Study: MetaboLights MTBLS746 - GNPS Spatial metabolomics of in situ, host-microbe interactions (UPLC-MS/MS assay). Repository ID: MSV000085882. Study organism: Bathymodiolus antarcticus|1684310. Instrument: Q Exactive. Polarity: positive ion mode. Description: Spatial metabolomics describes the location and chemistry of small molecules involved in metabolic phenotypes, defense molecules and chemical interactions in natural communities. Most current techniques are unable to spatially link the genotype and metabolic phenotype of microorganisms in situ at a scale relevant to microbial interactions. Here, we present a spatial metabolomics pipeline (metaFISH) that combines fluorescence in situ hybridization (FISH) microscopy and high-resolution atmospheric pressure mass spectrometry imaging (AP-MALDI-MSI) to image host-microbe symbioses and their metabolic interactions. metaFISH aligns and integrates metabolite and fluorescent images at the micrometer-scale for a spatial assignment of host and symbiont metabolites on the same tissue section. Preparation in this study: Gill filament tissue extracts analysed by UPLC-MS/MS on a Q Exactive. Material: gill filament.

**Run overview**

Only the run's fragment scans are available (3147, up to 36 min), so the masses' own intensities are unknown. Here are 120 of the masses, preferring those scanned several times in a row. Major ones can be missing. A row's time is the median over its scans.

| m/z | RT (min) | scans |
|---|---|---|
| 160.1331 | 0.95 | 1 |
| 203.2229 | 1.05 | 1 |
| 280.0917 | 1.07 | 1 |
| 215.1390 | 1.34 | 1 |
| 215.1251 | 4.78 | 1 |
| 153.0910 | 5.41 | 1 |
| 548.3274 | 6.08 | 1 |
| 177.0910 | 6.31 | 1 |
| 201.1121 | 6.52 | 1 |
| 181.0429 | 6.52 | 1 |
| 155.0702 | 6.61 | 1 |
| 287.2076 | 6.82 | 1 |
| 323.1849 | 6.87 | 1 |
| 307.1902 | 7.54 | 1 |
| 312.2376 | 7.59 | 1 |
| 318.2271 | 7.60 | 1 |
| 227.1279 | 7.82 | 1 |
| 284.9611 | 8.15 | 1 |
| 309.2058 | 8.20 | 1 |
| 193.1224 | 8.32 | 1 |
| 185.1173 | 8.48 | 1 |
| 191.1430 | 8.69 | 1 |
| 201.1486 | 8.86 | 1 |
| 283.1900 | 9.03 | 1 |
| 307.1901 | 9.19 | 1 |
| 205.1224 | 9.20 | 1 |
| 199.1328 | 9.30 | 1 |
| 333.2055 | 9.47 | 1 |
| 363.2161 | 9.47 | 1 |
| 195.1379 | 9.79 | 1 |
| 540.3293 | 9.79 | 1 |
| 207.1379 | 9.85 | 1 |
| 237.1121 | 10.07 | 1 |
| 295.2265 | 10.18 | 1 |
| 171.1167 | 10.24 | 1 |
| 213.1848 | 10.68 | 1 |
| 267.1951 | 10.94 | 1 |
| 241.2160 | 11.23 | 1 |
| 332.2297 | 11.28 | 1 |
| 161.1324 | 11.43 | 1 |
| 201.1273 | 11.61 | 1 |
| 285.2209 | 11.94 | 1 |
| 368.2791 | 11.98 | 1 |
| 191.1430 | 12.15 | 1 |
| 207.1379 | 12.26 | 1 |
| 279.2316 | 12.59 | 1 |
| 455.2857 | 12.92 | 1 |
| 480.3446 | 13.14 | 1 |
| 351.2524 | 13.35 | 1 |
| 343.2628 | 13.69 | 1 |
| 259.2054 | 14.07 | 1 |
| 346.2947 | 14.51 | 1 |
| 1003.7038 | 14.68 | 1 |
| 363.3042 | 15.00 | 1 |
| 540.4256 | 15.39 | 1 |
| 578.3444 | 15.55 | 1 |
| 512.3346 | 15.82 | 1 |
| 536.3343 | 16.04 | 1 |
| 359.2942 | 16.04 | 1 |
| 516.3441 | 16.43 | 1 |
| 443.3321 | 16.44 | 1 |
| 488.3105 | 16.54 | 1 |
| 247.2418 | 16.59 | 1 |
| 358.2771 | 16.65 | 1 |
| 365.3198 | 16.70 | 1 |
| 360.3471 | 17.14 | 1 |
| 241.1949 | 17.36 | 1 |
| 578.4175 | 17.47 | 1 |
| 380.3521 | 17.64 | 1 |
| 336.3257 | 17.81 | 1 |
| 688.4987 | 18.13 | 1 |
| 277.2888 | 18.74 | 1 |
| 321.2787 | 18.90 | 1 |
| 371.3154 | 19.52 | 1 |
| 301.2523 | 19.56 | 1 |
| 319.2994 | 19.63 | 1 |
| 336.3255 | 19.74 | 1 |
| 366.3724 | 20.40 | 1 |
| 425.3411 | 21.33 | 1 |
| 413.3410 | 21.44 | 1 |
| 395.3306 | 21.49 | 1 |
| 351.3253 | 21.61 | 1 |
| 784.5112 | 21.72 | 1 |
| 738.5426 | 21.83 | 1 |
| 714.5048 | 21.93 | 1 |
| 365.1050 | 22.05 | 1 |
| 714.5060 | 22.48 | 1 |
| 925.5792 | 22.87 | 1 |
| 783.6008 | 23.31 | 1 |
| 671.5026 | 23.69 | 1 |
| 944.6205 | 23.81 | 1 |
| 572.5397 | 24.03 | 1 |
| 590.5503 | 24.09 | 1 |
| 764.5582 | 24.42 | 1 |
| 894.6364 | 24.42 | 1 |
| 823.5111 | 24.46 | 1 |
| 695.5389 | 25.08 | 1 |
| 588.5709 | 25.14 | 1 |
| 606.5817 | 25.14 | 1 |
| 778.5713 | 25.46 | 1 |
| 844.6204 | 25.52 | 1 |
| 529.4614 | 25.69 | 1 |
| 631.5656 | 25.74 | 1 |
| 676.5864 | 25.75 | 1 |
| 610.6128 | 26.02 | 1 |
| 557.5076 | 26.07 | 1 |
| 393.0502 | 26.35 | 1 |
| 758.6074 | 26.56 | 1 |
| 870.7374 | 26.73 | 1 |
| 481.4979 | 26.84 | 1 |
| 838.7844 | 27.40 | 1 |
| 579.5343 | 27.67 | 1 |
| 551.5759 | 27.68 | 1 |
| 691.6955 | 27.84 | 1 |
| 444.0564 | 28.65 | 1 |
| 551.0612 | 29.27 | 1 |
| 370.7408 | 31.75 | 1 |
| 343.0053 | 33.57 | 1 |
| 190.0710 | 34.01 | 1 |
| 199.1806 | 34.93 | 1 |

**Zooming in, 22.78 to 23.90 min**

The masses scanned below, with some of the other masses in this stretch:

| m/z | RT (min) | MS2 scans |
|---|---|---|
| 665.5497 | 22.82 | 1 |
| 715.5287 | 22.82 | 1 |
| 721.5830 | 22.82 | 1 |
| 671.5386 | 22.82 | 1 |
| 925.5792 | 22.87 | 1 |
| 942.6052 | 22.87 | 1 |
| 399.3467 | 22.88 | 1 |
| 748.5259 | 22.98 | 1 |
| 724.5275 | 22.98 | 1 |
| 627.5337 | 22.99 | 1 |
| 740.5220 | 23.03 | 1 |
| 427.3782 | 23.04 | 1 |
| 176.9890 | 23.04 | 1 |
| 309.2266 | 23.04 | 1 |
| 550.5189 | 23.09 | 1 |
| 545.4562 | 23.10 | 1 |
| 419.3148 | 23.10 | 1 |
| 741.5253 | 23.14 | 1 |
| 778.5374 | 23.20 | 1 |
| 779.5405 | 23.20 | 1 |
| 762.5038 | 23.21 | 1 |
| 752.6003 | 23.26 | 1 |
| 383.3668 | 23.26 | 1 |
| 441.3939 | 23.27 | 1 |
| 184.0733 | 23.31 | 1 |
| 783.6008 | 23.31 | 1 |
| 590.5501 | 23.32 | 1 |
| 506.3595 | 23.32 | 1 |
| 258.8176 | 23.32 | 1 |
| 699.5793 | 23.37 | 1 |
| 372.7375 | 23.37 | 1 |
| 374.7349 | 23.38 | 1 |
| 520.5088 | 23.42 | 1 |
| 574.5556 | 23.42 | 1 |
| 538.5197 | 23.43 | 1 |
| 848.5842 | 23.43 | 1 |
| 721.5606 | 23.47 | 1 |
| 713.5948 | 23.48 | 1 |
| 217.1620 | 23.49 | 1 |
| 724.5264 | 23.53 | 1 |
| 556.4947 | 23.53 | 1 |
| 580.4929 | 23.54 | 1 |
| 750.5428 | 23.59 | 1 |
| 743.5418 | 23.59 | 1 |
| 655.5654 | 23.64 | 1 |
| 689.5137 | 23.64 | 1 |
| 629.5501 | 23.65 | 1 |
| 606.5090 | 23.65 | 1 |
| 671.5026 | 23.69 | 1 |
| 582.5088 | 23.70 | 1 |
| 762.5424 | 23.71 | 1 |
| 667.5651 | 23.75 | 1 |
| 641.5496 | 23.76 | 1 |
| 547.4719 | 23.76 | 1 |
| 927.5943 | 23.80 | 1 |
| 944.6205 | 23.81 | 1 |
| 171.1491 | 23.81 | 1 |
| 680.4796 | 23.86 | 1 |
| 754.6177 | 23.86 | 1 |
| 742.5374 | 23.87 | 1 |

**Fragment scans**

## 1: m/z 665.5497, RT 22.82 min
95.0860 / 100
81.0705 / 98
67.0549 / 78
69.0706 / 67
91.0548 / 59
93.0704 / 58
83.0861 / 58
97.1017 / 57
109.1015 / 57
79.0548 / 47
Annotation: Best ion formula, uncertain: C44H73O4+.
Peak assignments:
67.0549: C5H7+
69.0706: C5H9+
79.0548: C6H7+
81.0705: C6H9+
83.0861: C6H11+
91.0548: C7H7+
93.0704: C7H9+
95.0860: C7H11+
97.1017: C7H13+
109.1015: C8H13+

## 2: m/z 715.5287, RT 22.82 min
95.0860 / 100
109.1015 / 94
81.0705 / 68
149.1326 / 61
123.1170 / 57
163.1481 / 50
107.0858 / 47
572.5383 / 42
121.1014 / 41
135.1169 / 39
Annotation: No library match. Candidate ion formulas, none certain: C39H75N2O7S+, score 0.51; C47H71O5+, score 0.48. If C39H75N2O7S+: assigned ions: 163.1481 C12H19+, 149.1326 C11H17+, 135.1169 C10H15+, 123.1170 C9H15+, 109.1015 C8H13+, 107.0858 C8H11+, 95.0860 C7H11+, 81.0705 C6H9+.

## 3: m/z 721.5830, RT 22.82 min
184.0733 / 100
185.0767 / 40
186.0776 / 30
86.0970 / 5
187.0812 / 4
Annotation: Likely formula C39H81N2O7P ([M+H]+, ion C39H82N2O7P+).
Peak assignments:
86.0970: C5H12N+
184.0733: C5H15NO4P+

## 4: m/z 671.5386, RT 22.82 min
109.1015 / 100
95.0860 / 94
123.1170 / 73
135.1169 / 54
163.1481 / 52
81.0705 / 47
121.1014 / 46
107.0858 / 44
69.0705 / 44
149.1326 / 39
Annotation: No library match. Candidate ion formulas, none certain: C46H71O3+, score 0.71. The first would be C46H70O3 as [M+H]+. If C46H71O3+: peaks explained: 163.1481 C12H19+, 149.1326 C11H17+, 135.1169 C10H15+, 123.1170 C9H15+, 109.1015 C8H13+, 107.0858 C8H11+, 95.0860 C7H11+, 81.0705 C6H9+, 69.0705 C5H9+.

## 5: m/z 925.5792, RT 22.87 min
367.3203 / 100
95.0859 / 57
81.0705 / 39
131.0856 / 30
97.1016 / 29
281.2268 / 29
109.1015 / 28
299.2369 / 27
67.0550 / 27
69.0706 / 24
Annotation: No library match. No formula scored well. Fragments with one fitting formula: 131.0856 C10H11+, 109.1015 C8H13+, 97.1016 C7H13+, 95.0859 C7H11+, 81.0705 C6H9+.

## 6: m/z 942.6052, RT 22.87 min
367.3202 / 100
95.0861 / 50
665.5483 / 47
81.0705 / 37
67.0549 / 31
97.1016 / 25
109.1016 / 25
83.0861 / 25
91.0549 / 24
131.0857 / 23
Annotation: Precursor ion composition C50H89NO13P+; no structure assigned.
Peak assignments:
67.0549: C5H7+
81.0705: C6H9+
83.0861: C6H11+
91.0549: C7H7+
95.0861: C7H11+
97.1016: C7H13+
109.1016: C8H13+
131.0857: C10H11+
665.5483: C37H78O7P+

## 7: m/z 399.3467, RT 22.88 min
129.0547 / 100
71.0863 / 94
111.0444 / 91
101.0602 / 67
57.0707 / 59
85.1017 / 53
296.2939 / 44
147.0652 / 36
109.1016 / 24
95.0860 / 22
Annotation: Likely formula C24H46O4 ([M+H]+, ion C24H47O4+). Likely class: Fatty Acyls.
Structure candidates for C24H46O4 [M+H]+, most likely first:
bis(7-methyloctyl) hexanedioate, CC(C)CCCCCCOC(=O)CCCCC(=O)OCCCCCCC(C)C 0.16
dinonyl hexanedioate, CCCCCCCCCOC(=O)CCCCC(=O)OCCCCCCCCC 0.03
something else 0.81
Peak assignments:
57.0707: C4H9+
71.0863: C5H11+
85.1017: C6H13+
95.0860: C7H11+
101.0602: C5H9O2+
109.1016: C8H13+
111.0444: C6H7O2+
129.0547: C6H9O3+
147.0652: C6H11O4+

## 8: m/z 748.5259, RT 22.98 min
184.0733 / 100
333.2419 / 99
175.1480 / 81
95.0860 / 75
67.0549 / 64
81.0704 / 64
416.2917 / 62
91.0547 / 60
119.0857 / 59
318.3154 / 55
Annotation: Best ion formula, uncertain: C43H75NO7P+.
Peak assignments:
67.0549: C5H7+
81.0704: C6H9+
91.0547: C7H7+
95.0860: C7H11+
119.0857: C9H11+
175.1480: C13H19+
184.0733: C5H15NO4P+
318.3154: C22H40N+

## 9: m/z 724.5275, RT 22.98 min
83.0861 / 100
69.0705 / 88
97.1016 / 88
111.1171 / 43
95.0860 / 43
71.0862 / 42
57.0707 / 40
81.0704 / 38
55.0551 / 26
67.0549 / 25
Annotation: Best ion formula, uncertain: C41H75NO7P+. Likely class: Glycerophospholipids.
Peak assignments:
55.0551: C4H7+
57.0707: C4H9+
67.0549: C5H7+
69.0705: C5H9+
71.0862: C5H11+
81.0704: C6H9+
83.0861: C6H11+
95.0860: C7H11+
97.1016: C7H13+
111.1171: C8H15+

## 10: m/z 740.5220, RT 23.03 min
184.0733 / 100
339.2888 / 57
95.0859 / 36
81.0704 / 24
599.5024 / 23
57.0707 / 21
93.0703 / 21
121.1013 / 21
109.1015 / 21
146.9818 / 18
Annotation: The ion is C41H75NO8P+. Likely class: Glycerophospholipids.
Peak assignments:
57.0707: C4H9+
81.0704: C6H9+
93.0703: C7H9+
95.0859: C7H11+
109.1015: C8H13+
184.0733: C5H15NO4P+

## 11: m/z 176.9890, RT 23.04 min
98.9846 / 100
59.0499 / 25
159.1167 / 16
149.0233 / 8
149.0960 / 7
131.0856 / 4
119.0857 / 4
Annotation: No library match. No formula scored well.

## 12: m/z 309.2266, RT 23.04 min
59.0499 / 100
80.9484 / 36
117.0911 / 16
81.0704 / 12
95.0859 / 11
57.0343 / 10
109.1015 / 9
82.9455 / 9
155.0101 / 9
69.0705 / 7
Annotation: Likely formula C15H32O6 ([M+H]+, ion C15H33O6+). Likely class: Organooxygen compounds.
Peak assignments:
57.0343: C3H5O+
59.0499: C3H7O+
69.0705: C5H9+
81.0704: C6H9+
95.0859: C7H11+
109.1015: C8H13+
117.0911: C6H13O2+

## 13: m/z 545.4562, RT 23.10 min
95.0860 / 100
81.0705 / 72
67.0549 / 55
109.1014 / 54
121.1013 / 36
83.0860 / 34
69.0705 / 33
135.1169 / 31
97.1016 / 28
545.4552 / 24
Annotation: Best ion formula, uncertain: C35H61O4+.
Peak assignments:
67.0549: C5H7+
69.0705: C5H9+
81.0705: C6H9+
83.0860: C6H11+
95.0860: C7H11+
97.1016: C7H13+
109.1014: C8H13+
135.1169: C10H15+
545.4552: C35H61O4+ (precursor)

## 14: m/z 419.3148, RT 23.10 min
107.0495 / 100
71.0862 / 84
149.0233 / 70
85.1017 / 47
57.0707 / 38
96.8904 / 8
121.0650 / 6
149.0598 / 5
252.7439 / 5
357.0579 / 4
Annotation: Likely formula C26H42O4 ([M+H]+, ion C26H43O4+).
Peak assignments:
57.0707: C4H9+
71.0862: C5H11+
85.1017: C6H13+
107.0495: C7H7O+
121.0650: C8H9O+
149.0233: C8H5O3+
149.0598: C9H9O2+

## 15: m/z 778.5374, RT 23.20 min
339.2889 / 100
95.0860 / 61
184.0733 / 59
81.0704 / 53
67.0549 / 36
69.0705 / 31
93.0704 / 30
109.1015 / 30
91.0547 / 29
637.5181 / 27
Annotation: The ion is C44H77NO8P+. Likely class: Glycerophospholipids.
Peak assignments:
67.0549: C5H7+
69.0705: C5H9+
81.0704: C6H9+
91.0547: C7H7+
93.0704: C7H9+
95.0860: C7H11+
109.1015: C8H13+
184.0733: C5H15NO4P+

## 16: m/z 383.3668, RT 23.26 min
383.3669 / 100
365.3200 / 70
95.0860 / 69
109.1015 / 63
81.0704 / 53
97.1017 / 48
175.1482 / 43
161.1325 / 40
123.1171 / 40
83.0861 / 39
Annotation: Best ion formula, uncertain: C28H47+. Likely class: Steroids and steroid derivatives.
Peak assignments:
81.0704: C6H9+
83.0861: C6H11+
95.0860: C7H11+
97.1017: C7H13+
109.1015: C8H13+
123.1171: C9H15+
161.1325: C12H17+
175.1482: C13H19+
383.3669: C28H47+ (precursor)

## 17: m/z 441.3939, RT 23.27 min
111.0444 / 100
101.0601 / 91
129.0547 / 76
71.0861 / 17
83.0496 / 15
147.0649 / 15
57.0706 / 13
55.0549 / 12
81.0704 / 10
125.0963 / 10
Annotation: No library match. Candidate ion formulas, none certain: C27H53O4+, score 0.84. The first would be C27H52O4 as [M+H]+. If C27H53O4+: fragment formulas: 147.0649 C6H11O4+, 129.0547 C6H9O3+, 125.0963 C8H13O+, 111.0444 C6H7O2+, 101.0601 C5H9O2+, 83.0496 C5H7O+, 81.0704 C6H9+, 71.0861 C5H11+, 57.0706 C4H9+, 55.0549 C4H7+.

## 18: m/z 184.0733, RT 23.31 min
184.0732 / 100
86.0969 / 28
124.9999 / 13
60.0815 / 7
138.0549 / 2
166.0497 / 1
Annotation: The ion is C5H15NO4P+. Possibly formed in the source.
Peak assignments:
60.0815: C3H10N+
86.0969: C5H12N+ (loss of H3PO4)
124.9999: C2H6O4P+ (loss of C3H9N)
184.0732: C5H15NO4P+ (precursor)

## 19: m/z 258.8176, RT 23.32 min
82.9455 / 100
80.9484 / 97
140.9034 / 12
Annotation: Reads as inorganic or metal-containing ion.

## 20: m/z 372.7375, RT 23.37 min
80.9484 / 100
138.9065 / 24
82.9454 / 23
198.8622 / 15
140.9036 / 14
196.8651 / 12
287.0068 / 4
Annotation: Reads as inorganic or metal-containing ion.

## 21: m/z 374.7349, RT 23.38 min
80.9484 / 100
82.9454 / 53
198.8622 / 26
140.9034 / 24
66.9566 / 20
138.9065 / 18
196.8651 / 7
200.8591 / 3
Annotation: Reads as inorganic or metal-containing ion.

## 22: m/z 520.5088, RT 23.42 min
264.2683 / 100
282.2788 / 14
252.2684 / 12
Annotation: Fragments are those of a ceramide. Mass fits Cer 18:1;O2/16:0, C34H67NO3, as [M+H-H2O]+.
Peak assignments:
252.2684: C17H34N+
264.2683: C18H34N+

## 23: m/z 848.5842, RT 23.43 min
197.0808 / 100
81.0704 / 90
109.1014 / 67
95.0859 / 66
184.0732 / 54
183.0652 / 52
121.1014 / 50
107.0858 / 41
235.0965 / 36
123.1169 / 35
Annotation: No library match. No formula scored well. Fragments with one fitting formula: 123.1169 C9H15+, 109.1014 C8H13+, 107.0858 C8H11+, 95.0859 C7H11+, 81.0704 C6H9+.

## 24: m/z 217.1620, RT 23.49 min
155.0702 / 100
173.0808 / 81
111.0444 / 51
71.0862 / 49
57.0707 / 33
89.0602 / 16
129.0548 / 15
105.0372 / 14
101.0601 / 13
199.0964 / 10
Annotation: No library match. No formula scored well. Fragments with one fitting formula: 71.0862 C5H11+.

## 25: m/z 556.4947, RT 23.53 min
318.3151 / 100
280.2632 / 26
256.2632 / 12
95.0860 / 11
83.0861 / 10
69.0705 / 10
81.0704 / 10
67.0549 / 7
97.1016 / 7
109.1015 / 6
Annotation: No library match. No formula scored well. Fragments with one fitting formula: 109.1015 C8H13+, 97.1016 C7H13+, 95.0860 C7H11+, 83.0861 C6H11+, 81.0704 C6H9+, 69.0705 C5H9+, 67.0549 C5H7+.

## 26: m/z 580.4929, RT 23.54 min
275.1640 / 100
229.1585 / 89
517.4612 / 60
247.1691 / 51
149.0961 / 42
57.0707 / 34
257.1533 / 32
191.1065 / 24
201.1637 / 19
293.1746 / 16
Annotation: Likely formula C35H62O5 ([M+NH4]+, ion C35H66NO5+).
Peak assignments:
57.0707: C4H9+
149.0961: C10H13O+
191.1065: C12H15O2+
201.1637: C15H21+
229.1585: C16H21O+
247.1691: C16H23O2+
257.1533: C17H21O2+
275.1640: C17H23O3+
293.1746: C17H25O4+
517.4612: C34H61O3+ (loss of CH5NO2)

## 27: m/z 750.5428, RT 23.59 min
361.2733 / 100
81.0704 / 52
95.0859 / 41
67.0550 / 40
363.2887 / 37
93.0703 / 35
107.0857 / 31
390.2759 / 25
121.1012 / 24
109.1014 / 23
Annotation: The ion is C43H77NO7P+. Likely class: Glycerophospholipids.
Peak assignments:
67.0550: C5H7+
81.0704: C6H9+
93.0703: C7H9+
95.0859: C7H11+
107.0857: C8H11+
109.1014: C8H13+

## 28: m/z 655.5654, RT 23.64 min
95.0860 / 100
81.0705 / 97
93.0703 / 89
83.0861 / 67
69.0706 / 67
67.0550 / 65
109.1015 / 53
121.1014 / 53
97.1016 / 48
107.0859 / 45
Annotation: Best ion formula, uncertain: C43H75O4+.
Peak assignments:
67.0550: C5H7+
69.0706: C5H9+
81.0705: C6H9+
83.0861: C6H11+
93.0703: C7H9+
95.0860: C7H11+
97.1016: C7H13+
107.0859: C8H11+
109.1015: C8H13+

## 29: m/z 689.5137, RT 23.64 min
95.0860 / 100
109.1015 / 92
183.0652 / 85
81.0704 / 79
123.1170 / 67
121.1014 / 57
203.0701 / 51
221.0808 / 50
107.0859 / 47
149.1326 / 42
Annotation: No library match. Candidate ion formulas, none certain: C45H69O5+, score 0.66. The first would be C45H68O5 as [M+H]+. If C45H69O5+: assigned product ions: 221.0808 C12H13O4+, 203.0701 C12H11O3+, 183.0652 C9H11O4+, 149.1326 C11H17+, 123.1170 C9H15+, 109.1015 C8H13+, 107.0859 C8H11+, 95.0860 C7H11+, 81.0704 C6H9+.

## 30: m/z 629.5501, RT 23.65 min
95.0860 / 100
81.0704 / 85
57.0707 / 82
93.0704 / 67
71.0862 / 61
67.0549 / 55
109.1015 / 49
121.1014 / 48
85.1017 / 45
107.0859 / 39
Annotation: Best ion formula, uncertain: C41H73O4+.
Peak assignments:
57.0707: C4H9+
67.0549: C5H7+
71.0862: C5H11+
81.0704: C6H9+
85.1017: C6H13+
93.0704: C7H9+
95.0860: C7H11+
107.0859: C8H11+
109.1015: C8H13+

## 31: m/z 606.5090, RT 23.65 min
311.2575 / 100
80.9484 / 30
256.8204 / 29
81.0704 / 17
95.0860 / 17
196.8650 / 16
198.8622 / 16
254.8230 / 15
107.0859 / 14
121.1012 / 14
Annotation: The ion is C37H68NO5+.

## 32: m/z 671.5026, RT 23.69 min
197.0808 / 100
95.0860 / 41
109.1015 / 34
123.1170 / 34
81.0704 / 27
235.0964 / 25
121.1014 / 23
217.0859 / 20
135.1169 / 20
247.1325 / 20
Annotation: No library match. No formula scored well. Fragments with one fitting formula: 135.1169 C10H15+, 123.1170 C9H15+, 109.1015 C8H13+, 95.0860 C7H11+, 81.0704 C6H9+.

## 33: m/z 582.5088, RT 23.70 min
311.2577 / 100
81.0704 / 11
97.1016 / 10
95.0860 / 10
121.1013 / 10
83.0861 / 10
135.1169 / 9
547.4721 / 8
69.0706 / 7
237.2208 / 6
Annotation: diacylglycerol; DG 16:1_16:1; C35H64O5; [M+NH4]+.
Peak assignments:
69.0706: C5H9+
81.0704: C6H9+
83.0861: C6H11+
95.0860: C7H11+
97.1016: C7H13+
135.1169: C10H15+
547.4721: C35H63O4+ (loss of H2O + NH3)

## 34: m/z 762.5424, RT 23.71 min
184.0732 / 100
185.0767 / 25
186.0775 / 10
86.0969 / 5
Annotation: ether phosphatidylcholine; PC O-36:7; C44H76NO7P; [M+H]+.
Peak assignments:
86.0969: C5H12N+
184.0732: C5H15NO4P+

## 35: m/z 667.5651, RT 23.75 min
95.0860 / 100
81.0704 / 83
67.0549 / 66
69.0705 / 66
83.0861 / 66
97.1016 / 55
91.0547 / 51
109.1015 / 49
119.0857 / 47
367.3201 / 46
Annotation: Best ion formula, uncertain: C44H75O4+.
Peak assignments:
67.0549: C5H7+
69.0705: C5H9+
81.0704: C6H9+
83.0861: C6H11+
91.0547: C7H7+
95.0860: C7H11+
97.1016: C7H13+
109.1015: C8H13+
119.0857: C9H11+

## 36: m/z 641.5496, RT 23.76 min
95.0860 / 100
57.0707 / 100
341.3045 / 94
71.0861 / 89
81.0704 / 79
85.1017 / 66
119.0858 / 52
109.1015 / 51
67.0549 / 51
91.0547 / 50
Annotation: Best ion formula, uncertain: C42H73O4+. Likely class: Glycerolipids.
Peak assignments:
57.0707: C4H9+
67.0549: C5H7+
71.0861: C5H11+
81.0704: C6H9+
85.1017: C6H13+
91.0547: C7H7+
95.0860: C7H11+
109.1015: C8H13+
119.0858: C9H11+

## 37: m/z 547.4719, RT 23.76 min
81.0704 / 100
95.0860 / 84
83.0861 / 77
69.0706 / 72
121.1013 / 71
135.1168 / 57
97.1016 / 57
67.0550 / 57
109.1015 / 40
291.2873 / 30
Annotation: Comes out with scan 33, and the two masses fit one molecule, C35H64O5, as [M+NH4]+ there and [M+H-H2O]+ here. So this ion is probably C35H63O4+.
Peak assignments:
67.0550: C5H7+
69.0706: C5H9+
81.0704: C6H9+
83.0861: C6H11+
95.0860: C7H11+
97.1016: C7H13+
109.1015: C8H13+
135.1168: C10H15+

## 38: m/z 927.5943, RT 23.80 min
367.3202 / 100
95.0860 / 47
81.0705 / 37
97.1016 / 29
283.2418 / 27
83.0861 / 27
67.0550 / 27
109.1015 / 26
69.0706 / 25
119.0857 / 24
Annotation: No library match. No formula scored well. Fragments with one fitting formula: 119.0857 C9H11+, 109.1015 C8H13+, 97.1016 C7H13+, 95.0860 C7H11+, 83.0861 C6H11+, 81.0705 C6H9+, 69.0706 C5H9+.

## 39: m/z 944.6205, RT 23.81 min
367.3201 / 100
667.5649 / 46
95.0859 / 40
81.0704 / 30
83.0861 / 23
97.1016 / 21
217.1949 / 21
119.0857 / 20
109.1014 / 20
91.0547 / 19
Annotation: Level 3: PI 41:5 | C50H87O13P | [M+NH4]+.
Peak assignments:
81.0704: C6H9+
83.0861: C6H11+
91.0547: C7H7+
95.0859: C7H11+
97.1016: C7H13+
109.1014: C8H13+
119.0857: C9H11+
217.1949: C16H25+
667.5649: C37H80O7P+

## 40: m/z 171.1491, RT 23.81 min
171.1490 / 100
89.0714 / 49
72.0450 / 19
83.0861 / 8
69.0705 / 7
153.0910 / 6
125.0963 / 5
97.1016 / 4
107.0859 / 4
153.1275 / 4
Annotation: [M+H]+ of C9H18N2O; a weak lead is 3-Cyclohexyl-1,1-dimethylurea, CN(C)C(=O)NC1CCCCC1 or something close to it.
Structure candidates for C9H18N2O [M+H]+, most likely first:
3-Cyclohexyl-1,1-dimethylurea, CN(C)C(=O)NC1CCCCC1 0.29
something else 0.71
Peak assignments:
69.0705: C5H9+
72.0450: C3H6NO+ (loss of C6H13N)
83.0861: C6H11+ (loss of C3H8N2O)
89.0714: C3H9N2O+ (loss of C6H10)
97.1016: C7H13+ (loss of C2H6N2O)
107.0859: C8H11+
125.0963: C8H13O+ (loss of CH6N2)
171.1490: C9H19N2O+ (precursor)

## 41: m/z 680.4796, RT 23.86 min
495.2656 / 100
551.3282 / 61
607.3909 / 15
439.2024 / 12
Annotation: [M+NH4]+ of C42H63O4P; a weak lead is Tris(2,4-di-tert-butylphenyl)phosphate, CC(C)(C)c1ccc(OP(=O)(Oc2ccc(C(C)(C)C)cc2C(C)(C)C)Oc2ccc(C(C)(C)C)cc2C(C)(C)C)c(C(C)(C)C)c1 or something close to it. Likely class: Organic phosphoric acids and derivatives.
Structure candidates for C42H63O4P [M+NH4]+, most likely first:
Tris(2,4-di-tert-butylphenyl)phosphate, CC(C)(C)c1ccc(OP(=O)(Oc2ccc(C(C)(C)C)cc2C(C)(C)C)Oc2ccc(C(C)(C)C)cc2C(C)(C)C)c(C(C)(C)C)c1 0.32
something else 0.68
Peak assignments:
495.2656: C30H40O4P+
551.3282: C34H48O4P+
607.3909: C38H56O4P+ (loss of C4H11N)

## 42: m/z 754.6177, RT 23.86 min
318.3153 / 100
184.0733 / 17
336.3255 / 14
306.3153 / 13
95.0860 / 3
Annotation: Tentatively the lipid HexCer 38:2;O2 (C44H83NO8, [M+H]+).
Peak assignments:
306.3153: C21H40N+
318.3153: C22H40N+

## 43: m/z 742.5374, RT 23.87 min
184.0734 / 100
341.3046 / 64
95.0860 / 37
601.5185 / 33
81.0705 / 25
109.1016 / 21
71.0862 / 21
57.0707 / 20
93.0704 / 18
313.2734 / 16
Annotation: The ion is C41H77NO8P+. Likely class: Glycerophospholipids.
Peak assignments:
57.0707: C4H9+
71.0862: C5H11+
81.0705: C6H9+
93.0704: C7H9+
95.0860: C7H11+
109.1016: C8H13+
184.0734: C5H15NO4P+

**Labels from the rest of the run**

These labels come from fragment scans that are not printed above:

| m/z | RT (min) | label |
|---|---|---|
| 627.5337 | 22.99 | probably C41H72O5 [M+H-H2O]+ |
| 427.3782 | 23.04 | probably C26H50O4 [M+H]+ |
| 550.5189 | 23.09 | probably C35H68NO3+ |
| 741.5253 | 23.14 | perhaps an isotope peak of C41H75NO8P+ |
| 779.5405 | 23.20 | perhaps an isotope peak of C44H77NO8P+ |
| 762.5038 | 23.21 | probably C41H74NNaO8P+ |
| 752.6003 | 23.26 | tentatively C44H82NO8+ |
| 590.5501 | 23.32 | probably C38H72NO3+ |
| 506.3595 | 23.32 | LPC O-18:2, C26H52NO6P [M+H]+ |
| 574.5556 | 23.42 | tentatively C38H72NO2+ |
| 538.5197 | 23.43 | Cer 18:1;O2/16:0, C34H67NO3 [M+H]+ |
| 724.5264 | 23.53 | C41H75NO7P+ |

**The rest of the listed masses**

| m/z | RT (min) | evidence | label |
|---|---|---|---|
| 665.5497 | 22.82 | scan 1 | tentatively C44H73O4+ |
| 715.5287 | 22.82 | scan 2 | no label |
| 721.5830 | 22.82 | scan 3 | probably C39H81N2O7P [M+H]+ |
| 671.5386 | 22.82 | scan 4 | no label |
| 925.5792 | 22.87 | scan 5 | no label |
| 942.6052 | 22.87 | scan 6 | C50H89NO13P+ |
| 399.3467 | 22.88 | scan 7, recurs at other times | probably C24H46O4 [M+H]+ (perhaps background, or a peak's tail) |
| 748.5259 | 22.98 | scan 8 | tentatively C43H75NO7P+ |
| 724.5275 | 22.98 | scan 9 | tentatively C41H75NO7P+ |
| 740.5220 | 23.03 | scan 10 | C41H75NO8P+ |
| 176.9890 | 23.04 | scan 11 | no label |
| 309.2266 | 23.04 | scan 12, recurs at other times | probably C15H32O6 [M+H]+ (perhaps background, or a peak's tail) |
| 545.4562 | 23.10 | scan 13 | tentatively C35H61O4+ |
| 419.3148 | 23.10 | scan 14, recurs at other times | probably C26H42O4 [M+H]+ (perhaps background, or a peak's tail) |
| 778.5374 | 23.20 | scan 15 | C44H77NO8P+ |
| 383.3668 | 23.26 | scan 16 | tentatively C28H47+ |
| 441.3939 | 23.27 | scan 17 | no label |
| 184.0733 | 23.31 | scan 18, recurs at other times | C5H15NO4P+ (perhaps background, or a peak's tail) |
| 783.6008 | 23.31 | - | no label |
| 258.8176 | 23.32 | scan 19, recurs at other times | probably an inorganic or metal-containing ion (perhaps background, or a peak's tail) |
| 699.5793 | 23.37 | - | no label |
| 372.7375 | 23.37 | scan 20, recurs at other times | probably an inorganic or metal-containing ion (perhaps background, or a peak's tail) |
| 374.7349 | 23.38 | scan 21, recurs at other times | probably an inorganic or metal-containing ion (perhaps background, or a peak's tail) |
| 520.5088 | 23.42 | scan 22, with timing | probably [M+H-H2O]+ of the molecule that gives 538.5197 (Cer 18:1;O2/16:0) |
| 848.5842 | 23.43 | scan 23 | no label |
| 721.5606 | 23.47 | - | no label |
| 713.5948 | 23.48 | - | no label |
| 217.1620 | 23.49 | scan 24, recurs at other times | no label (perhaps background, or a peak's tail) |
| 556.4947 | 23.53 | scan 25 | no label |
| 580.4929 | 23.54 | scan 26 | probably C35H62O5 [M+NH4]+ |
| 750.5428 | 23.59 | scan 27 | C43H77NO7P+ |
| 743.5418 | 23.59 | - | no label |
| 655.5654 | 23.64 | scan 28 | tentatively C43H75O4+ |
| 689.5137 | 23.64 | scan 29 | no label |
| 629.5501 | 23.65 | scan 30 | tentatively C41H73O4+ |
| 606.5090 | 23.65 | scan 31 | probably C37H68NO5+ |
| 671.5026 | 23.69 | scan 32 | no label |
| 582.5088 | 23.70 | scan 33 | DG 16:1_16:1, C35H64O5 [M+NH4]+ |
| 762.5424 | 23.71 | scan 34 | PC O-36:7, C44H76NO7P [M+H]+ |
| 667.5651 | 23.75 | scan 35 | tentatively C44H75O4+ |
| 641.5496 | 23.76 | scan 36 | tentatively C42H73O4+ |
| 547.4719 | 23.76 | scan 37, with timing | probably [M+H-H2O]+ of the molecule that gives 582.5088 (DG 16:1_16:1) |
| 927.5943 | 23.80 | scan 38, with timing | probably [M+H]+ of the molecule that gives 944.6205 (PI 41:5) |
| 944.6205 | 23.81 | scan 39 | PI 41:5, C50H87O13P [M+NH4]+ |
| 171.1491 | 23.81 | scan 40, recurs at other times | tentatively 3-Cyclohexyl-1,1-dimethylurea or an isomer, C9H18N2O [M+H]+ (perhaps background, or a peak's tail) |
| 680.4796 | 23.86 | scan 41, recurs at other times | tentatively Tris(2,4-di-tert-butylphenyl)phosphate or an isomer, C42H63O4P [M+NH4]+, usually a lab contaminant (perhaps background, or a peak's tail) |
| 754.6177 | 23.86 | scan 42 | tentatively HexCer 38:2;O2, C44H83NO8 [M+H]+ |
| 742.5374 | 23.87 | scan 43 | C41H77NO8P+ |

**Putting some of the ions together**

- At 23.43 min, 2 masses probably come from one molecule, Cer 18:1;O2/16:0 (C34H67NO3): 538.5197 [M+H]+ and 520.5088 [M+H-H2O]+.
- At 23.70 min, 2 masses probably come from one molecule, DG 16:1_16:1 (C35H64O5): 582.5088 [M+NH4]+ and 547.4719 [M+H-H2O]+.
- At 23.81 min, 2 masses probably come from one molecule, PI 41:5 (C50H87O13P): 944.6205 [M+NH4]+ and 927.5943 [M+H]+.